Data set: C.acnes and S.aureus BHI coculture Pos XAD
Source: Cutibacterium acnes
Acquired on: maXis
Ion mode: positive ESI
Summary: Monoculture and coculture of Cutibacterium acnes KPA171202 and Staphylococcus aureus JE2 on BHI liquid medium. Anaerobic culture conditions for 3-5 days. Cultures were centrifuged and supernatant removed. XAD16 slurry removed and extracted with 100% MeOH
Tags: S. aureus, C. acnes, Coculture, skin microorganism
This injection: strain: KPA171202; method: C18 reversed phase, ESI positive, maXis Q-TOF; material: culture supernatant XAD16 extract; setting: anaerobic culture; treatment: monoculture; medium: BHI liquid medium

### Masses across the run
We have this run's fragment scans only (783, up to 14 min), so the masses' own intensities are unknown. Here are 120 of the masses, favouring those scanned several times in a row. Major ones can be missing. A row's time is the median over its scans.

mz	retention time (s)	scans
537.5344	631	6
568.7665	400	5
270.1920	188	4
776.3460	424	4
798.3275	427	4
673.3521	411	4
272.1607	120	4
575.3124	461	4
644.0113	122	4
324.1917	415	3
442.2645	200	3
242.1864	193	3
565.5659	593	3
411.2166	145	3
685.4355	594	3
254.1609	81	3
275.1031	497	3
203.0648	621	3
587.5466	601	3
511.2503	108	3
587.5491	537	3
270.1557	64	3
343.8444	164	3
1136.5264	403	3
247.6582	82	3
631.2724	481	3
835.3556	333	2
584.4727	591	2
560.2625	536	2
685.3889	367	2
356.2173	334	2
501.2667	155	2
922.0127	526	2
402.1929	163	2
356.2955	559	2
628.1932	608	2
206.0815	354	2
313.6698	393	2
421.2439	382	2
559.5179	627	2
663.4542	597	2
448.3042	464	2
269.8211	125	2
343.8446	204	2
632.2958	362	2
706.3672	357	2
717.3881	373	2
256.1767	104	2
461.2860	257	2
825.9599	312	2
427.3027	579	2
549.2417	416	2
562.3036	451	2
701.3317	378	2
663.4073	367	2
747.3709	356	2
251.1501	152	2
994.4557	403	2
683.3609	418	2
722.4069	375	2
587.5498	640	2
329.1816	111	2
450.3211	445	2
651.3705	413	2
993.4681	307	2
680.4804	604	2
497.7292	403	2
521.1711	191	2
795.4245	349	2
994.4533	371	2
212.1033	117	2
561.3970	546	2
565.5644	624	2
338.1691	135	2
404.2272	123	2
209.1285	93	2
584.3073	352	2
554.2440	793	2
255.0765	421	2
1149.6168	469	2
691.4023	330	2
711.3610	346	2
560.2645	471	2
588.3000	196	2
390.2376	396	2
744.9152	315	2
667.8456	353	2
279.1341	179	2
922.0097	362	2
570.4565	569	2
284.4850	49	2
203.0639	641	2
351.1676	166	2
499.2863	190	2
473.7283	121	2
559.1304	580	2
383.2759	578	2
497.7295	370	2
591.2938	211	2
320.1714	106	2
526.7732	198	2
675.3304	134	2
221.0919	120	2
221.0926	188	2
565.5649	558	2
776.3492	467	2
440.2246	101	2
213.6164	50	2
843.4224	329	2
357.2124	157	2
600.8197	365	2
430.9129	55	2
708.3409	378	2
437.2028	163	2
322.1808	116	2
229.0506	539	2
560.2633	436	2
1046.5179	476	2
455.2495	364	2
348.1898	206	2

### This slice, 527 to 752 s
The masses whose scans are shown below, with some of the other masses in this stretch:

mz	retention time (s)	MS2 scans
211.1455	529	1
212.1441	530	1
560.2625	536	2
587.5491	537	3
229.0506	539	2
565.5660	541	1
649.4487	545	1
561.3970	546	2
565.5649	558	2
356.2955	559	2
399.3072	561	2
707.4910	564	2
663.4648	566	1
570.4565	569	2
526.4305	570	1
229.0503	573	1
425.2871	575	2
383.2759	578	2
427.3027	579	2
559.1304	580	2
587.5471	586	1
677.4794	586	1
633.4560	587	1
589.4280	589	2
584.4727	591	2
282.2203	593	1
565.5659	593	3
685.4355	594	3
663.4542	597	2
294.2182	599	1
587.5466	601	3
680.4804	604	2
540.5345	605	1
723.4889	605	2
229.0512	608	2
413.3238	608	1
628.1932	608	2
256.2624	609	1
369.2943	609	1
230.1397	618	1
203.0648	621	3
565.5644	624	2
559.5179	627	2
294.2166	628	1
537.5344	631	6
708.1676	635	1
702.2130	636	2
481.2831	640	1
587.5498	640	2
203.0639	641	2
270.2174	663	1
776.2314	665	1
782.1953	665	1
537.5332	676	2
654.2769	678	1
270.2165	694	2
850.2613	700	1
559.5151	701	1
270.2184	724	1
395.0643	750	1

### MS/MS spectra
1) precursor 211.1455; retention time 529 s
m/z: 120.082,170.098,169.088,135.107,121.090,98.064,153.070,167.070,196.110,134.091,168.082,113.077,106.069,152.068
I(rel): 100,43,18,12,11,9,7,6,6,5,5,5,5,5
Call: Composition C11H19N2O2+; not identified further. (p = 0.97)

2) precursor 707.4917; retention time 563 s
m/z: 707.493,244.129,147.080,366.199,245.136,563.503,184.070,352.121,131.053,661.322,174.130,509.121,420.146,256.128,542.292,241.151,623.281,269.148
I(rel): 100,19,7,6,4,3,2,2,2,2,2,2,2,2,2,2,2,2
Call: Best ion formula, uncertain: C35H72NaO12+. This ion alone may not settle the call. (p = 0.71)

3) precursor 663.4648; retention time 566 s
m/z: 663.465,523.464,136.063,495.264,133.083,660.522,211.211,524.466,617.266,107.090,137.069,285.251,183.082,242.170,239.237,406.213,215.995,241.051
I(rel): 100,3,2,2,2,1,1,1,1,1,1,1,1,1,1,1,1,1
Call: Best ion formula, uncertain: C33H68NaO11+. This ion alone may not settle the call.

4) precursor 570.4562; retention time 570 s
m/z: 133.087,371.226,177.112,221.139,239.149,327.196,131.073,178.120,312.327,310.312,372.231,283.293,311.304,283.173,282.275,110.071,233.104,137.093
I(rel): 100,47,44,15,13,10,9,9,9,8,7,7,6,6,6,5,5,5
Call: Fragments: 371.226 C16H35O9+, 221.139 C10H21O5+, 177.112 C8H17O4+, 133.087 C6H13O3+. Likely formula C29H60O9 ([M+NH4]+, ion C29H64NO9+). (p = 0.87).
Structure candidates for C29H60O9 [M+NH4]+, most likely first: CCCCCCCCCCCC(C)OCCOCCOCCOCCOCCOCCOCCOCCO, p=0.27 | CCCCCCCCCCCCCOCCOCCOCCOCCOCCOCCOCCOCCO, p=0.18 | none of these, p=0.55

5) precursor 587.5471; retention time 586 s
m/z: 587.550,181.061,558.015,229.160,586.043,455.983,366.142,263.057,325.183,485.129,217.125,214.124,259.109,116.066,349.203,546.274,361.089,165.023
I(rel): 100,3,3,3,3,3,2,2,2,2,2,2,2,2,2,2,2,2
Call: Composition C36H72N2NaO2+; not identified further. This ion alone may not settle the call.

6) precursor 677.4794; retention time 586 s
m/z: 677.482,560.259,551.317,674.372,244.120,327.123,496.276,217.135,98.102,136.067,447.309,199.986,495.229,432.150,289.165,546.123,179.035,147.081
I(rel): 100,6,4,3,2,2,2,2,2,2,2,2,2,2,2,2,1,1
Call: Best ion formula, uncertain: C34H70NaO11+. This ion alone may not settle the call.

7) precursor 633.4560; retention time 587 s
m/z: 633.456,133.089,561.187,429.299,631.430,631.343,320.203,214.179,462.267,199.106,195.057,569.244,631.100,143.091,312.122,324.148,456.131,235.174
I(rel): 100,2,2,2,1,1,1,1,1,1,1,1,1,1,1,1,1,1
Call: Best ion formula, uncertain: C32H66NaO10+. This ion alone may not settle the call.

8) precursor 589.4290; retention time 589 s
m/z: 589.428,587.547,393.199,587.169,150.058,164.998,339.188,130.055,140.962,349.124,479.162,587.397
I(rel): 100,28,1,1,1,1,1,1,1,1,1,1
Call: Best ion formula, uncertain: C30H62NaO9+. This ion alone may not settle the call.

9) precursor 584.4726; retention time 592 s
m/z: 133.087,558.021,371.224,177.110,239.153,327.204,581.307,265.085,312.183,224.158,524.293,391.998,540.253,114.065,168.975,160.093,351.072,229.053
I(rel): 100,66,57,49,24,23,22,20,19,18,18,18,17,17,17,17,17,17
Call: Best ion formula, uncertain: C30H66NO9+.

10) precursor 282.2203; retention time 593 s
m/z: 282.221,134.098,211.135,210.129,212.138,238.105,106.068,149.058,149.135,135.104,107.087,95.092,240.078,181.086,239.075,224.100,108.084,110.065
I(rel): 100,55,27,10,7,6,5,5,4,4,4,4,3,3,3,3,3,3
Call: [M+H]+ of C20H27N; best candidate, uncertain: DBDPA, CC(C)(C)c1ccc(Nc2ccc(C(C)(C)C)cc2)cc1. A better scan would help confirm this. (p = 0.63).
Structure candidates for C20H27N [M+H]+, most likely first: DBDPA, CC(C)(C)c1ccc(Nc2ccc(C(C)(C)C)cc2)cc1, p=0.63 | N-phenyl-4-(2,4,4-trimethylpentan-2-yl)aniline, CC(C)(C)CC(C)(C)c1ccc(Nc2ccccc2)cc1, p=0.17 | none of these, p=0.20

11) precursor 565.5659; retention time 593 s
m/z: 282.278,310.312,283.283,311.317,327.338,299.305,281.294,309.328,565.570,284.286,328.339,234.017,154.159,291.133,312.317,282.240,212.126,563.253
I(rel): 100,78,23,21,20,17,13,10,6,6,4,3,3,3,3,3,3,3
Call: Fragments: 327.338 C20H43N2O+, 310.312 C20H40NO+, 309.328 C20H41N2+, 299.305 C18H39N2O+, 282.278 C18H36NO+, 281.294 C18H37N2+. Likely N-[2-(hexadecanoylamino)ethyl]octadecanamide, CCCCCCCCCCCCCCCCCC(=O)NCCNC(=O)CCCCCCCCCCCCCCC or a close isomer (C36H72N2O2, [M+H]+). (p = 0.72)

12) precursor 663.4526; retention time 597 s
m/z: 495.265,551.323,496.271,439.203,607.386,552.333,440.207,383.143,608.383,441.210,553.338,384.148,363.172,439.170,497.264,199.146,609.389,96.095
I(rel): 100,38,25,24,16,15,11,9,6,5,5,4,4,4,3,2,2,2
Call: Fragment formulas: 495.265 C30H40O4P+, 439.203 C26H32O4P+, 383.143 C22H24O4P+. Likely Tris(2,4-di-tert-butylphenyl)phosphate, CC(C)(C)c1ccc(OP(=O)(Oc2ccc(C(C)(C)C)cc2C(C)(C)C)Oc2ccc(C(C)(C)C)cc2C(C)(C)C)c(C(C)(C)C)c1 (C42H63O4P, [M+H]+). (p = 0.83).
Structure candidates for C42H63O4P [M+H]+, most likely first: Tris(2,4-di-tert-butylphenyl)phosphate, CC(C)(C)c1ccc(OP(=O)(Oc2ccc(C(C)(C)C)cc2C(C)(C)C)Oc2ccc(C(C)(C)C)cc2C(C)(C)C)c(C(C)(C)C)c1, p=0.83 | none of these, p=0.17

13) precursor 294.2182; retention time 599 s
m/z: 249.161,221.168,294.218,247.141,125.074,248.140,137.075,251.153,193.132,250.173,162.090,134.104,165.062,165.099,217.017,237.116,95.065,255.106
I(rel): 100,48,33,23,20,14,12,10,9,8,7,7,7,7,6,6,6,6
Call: Neutral losses: C2H7N to 249.161. Formula: undetermined. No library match.

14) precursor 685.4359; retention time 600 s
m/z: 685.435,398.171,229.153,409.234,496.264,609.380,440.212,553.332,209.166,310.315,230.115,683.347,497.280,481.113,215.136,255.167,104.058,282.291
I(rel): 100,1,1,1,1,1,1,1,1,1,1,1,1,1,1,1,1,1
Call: Elutes with scan 12, and together they fit one molecule, C42H63O4P, as [M+H]+ there and [M+Na]+ here. So this ion is probably C42H63NaO4P+.

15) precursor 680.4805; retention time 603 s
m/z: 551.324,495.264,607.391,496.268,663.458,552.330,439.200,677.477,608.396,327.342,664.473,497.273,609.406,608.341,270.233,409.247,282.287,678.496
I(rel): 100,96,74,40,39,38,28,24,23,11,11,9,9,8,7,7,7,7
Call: Neutral losses: NH3 to 663.458. Likely Tris(2,4-di-tert-butylphenyl)phosphate, CC(C)(C)c1ccc(OP(=O)(Oc2ccc(C(C)(C)C)cc2C(C)(C)C)Oc2ccc(C(C)(C)C)cc2C(C)(C)C)c(C(C)(C)C)c1 (C42H63O4P, [M+NH4]+). (p = 0.77). Likely class: Organic phosphoric acids and derivatives.
Structure candidates for C42H63O4P [M+NH4]+, most likely first: Tris(2,4-di-tert-butylphenyl)phosphate, CC(C)(C)c1ccc(OP(=O)(Oc2ccc(C(C)(C)C)cc2C(C)(C)C)Oc2ccc(C(C)(C)C)cc2C(C)(C)C)c(C(C)(C)C)c1, p=0.77 | none of these, p=0.23

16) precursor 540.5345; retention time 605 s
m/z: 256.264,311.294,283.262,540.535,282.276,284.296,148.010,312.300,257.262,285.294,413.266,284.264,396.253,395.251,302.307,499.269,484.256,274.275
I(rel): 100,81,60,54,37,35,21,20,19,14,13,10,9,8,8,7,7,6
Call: Best ion formula, uncertain: C34H70NO3+. The call may need more than this one scan. (p = 0.65)

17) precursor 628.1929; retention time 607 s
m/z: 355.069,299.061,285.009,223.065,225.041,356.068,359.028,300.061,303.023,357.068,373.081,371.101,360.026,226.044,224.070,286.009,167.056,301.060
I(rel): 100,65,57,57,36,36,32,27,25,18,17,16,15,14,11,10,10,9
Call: Reads as siloxane background ion. (p = 0.95)

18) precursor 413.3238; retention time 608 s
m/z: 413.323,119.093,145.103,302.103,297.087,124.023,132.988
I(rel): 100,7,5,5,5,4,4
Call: Best ion formula, uncertain: C22H46NaO5+. This ion alone may not settle the call.

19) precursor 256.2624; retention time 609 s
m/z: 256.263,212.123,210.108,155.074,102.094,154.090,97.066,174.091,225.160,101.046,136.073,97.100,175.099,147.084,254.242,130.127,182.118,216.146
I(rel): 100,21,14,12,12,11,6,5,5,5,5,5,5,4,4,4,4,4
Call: Best ion formula, uncertain: C16H34NO+. A better scan would help confirm this.

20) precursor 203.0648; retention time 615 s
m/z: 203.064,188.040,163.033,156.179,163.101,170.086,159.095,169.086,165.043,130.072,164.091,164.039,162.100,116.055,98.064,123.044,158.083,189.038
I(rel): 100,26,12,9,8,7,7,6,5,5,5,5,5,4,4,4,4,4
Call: Composition C11H11N2S+; not identified further. A better scan would help confirm this.

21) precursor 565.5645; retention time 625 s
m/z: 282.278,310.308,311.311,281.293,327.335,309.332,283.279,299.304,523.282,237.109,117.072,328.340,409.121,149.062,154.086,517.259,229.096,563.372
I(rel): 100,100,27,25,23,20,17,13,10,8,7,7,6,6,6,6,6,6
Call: Likely N-[2-(hexadecanoylamino)ethyl]octadecanamide, CCCCCCCCCCCCCCCCCC(=O)NCCNC(=O)CCCCCCCCCCCCCCC or a close isomer (C36H72N2O2, [M+H]+). (p = 0.74) Likely class: Fatty Acyls. A better scan would help confirm this.

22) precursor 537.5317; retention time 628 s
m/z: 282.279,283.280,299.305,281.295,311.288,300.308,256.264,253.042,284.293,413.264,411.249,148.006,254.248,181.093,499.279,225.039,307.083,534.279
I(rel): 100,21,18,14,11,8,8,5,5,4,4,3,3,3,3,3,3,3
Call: Likely formula C34H68N2O2 ([M+H]+, ion C34H69N2O2+). A better scan would help confirm this. (p = 0.71).
Structure candidates for C34H68N2O2 [M+H]+, most likely first: N-[2-(hexadecanoylamino)ethyl]hexadecanamide, CCCCCCCCCCCCCCCC(=O)NCCNC(=O)CCCCCCCCCCCCCCC, p=0.28 | none of these, p=0.72

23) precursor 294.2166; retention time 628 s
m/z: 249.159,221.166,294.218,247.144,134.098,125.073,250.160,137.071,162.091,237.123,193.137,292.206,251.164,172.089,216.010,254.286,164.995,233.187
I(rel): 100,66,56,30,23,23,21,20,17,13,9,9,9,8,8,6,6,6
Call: Neutral losses: C2H7N to 249.159. Ranked ion formulas (unconfirmed): C16H28N3O2+ 0.16. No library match.

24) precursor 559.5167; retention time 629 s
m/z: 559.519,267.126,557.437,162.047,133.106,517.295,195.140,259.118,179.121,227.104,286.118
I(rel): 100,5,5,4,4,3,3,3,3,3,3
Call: Appears at about the same time as scan 22, and together they fit one molecule, C34H68N2O2, as [M+H]+ there and [M+Na]+ here. That would make the ion C34H68N2NaO2+.

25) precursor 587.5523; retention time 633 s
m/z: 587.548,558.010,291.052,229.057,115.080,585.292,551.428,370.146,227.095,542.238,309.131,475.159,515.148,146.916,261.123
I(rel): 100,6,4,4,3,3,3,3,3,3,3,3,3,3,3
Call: Best ion formula, uncertain: C36H72N2NaO2+. This ion alone may not settle the call.

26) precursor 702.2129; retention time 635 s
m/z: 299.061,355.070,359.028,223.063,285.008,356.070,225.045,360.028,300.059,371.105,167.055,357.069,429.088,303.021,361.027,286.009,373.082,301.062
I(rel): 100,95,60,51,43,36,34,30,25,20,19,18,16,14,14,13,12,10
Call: Reads as siloxane background ion. (p = 0.95)

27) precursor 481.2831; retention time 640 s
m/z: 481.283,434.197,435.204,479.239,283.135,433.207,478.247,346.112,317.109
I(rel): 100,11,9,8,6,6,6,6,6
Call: Composition C28H43NaO3P+; not identified further. This ion alone may not settle the call.

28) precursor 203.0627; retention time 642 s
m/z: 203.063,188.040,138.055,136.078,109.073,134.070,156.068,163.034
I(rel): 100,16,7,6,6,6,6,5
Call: Composition C11H11N2S+; not identified further. A better scan would help confirm this.

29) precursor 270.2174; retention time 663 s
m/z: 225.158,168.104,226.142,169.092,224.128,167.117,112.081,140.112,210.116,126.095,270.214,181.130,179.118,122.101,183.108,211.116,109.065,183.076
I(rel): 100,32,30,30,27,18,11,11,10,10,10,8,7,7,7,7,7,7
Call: Likely formula C14H27N3O2 ([M+H]+, ion C14H28N3O2+). Much of the strong signal is not assigned to this ion.

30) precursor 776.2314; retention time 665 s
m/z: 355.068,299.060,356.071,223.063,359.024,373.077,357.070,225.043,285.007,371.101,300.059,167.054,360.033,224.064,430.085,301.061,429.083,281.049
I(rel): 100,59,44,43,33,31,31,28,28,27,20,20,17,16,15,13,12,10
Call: Reads as siloxane background ion. (p = 0.95)

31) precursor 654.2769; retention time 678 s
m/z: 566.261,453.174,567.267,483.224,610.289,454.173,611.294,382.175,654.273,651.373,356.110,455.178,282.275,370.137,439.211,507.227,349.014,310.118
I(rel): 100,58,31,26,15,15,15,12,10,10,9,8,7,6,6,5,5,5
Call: Neutral losses: CO2 to 610.289. Ranked ion formulas (unconfirmed): C31H44NO14+ 0.16. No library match.

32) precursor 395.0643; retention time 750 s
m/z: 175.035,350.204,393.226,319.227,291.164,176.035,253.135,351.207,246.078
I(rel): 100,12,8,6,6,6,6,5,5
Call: Ranked ion formulas (unconfirmed): C21H12N2NaO5+ 0.20. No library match.

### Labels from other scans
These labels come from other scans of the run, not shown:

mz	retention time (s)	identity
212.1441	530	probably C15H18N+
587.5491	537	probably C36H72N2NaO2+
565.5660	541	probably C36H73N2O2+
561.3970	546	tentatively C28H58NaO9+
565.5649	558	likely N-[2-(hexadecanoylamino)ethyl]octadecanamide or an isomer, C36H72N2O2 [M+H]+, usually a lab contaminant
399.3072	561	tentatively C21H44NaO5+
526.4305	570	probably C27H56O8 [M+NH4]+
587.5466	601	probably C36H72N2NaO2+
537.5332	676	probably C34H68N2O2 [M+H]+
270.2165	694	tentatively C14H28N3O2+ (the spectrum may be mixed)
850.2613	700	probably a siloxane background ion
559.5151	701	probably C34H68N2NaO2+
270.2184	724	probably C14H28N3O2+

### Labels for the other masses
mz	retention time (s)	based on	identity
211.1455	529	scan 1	C11H19N2O2+
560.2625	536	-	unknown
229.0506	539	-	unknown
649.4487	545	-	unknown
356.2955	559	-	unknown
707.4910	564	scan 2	tentatively C35H72NaO12+
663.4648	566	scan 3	tentatively C33H68NaO11+
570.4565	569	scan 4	probably C29H60O9 [M+NH4]+
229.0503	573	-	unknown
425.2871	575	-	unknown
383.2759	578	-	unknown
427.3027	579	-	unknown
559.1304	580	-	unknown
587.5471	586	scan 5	probably C36H72N2NaO2+
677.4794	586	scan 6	tentatively C34H70NaO11+
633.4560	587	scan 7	tentatively C32H66NaO10+
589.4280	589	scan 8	tentatively C30H62NaO9+
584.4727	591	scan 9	tentatively C30H66NO9+
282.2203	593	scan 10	tentatively DBDPA, C20H27N [M+H]+, usually a lab contaminant
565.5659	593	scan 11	likely N-[2-(hexadecanoylamino)ethyl]octadecanamide or an isomer, C36H72N2O2 [M+H]+, usually a lab contaminant
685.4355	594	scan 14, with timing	probably [M+Na]+ of the molecule that gives 663.4542 (likely Tris(2,4-di-tert-butylphenyl)phosphate), usually a lab contaminant
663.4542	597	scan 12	likely Tris(2,4-di-tert-butylphenyl)phosphate, C42H63O4P [M+H]+, usually a lab contaminant
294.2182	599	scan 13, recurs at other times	unknown (perhaps background, or a peak's tail)
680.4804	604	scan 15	likely Tris(2,4-di-tert-butylphenyl)phosphate, C42H63O4P [M+NH4]+, usually a lab contaminant
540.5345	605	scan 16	tentatively C34H70NO3+
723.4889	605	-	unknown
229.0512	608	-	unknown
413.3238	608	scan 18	tentatively C22H46NaO5+
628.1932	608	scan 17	probably a siloxane background ion
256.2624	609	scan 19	tentatively C16H34NO+
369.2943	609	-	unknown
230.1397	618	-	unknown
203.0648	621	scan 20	probably C11H11N2S+
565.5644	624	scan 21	likely N-[2-(hexadecanoylamino)ethyl]octadecanamide or an isomer, C36H72N2O2 [M+H]+, usually a lab contaminant
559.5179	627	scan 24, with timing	probably [M+Na]+ of the molecule that gives 537.5344 (C34H68N2O2)
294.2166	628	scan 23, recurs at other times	unknown (perhaps background, or a peak's tail)
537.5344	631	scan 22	probably C34H68N2O2 [M+H]+
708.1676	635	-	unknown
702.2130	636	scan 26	probably a siloxane background ion
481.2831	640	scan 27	probably C28H43NaO3P+
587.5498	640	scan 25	tentatively C36H72N2NaO2+
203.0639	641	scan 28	probably C11H11N2S+
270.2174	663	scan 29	probably C14H27N3O2 [M+H]+ (the spectrum may be mixed)
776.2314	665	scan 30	probably a siloxane background ion
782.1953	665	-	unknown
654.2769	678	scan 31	unknown
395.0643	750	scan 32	unknown

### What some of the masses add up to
- At 597 s, 2 masses probably come from one molecule, likely Tris(2,4-di-tert-butylphenyl)phosphate (C42H63O4P), usually a lab contaminant: 663.4542 [M+H]+ and 685.4355 [M+Na]+.
- At 631 s, 2 masses probably come from one molecule, C34H68N2O2: 537.5344 [M+H]+ and 559.5179 [M+Na]+.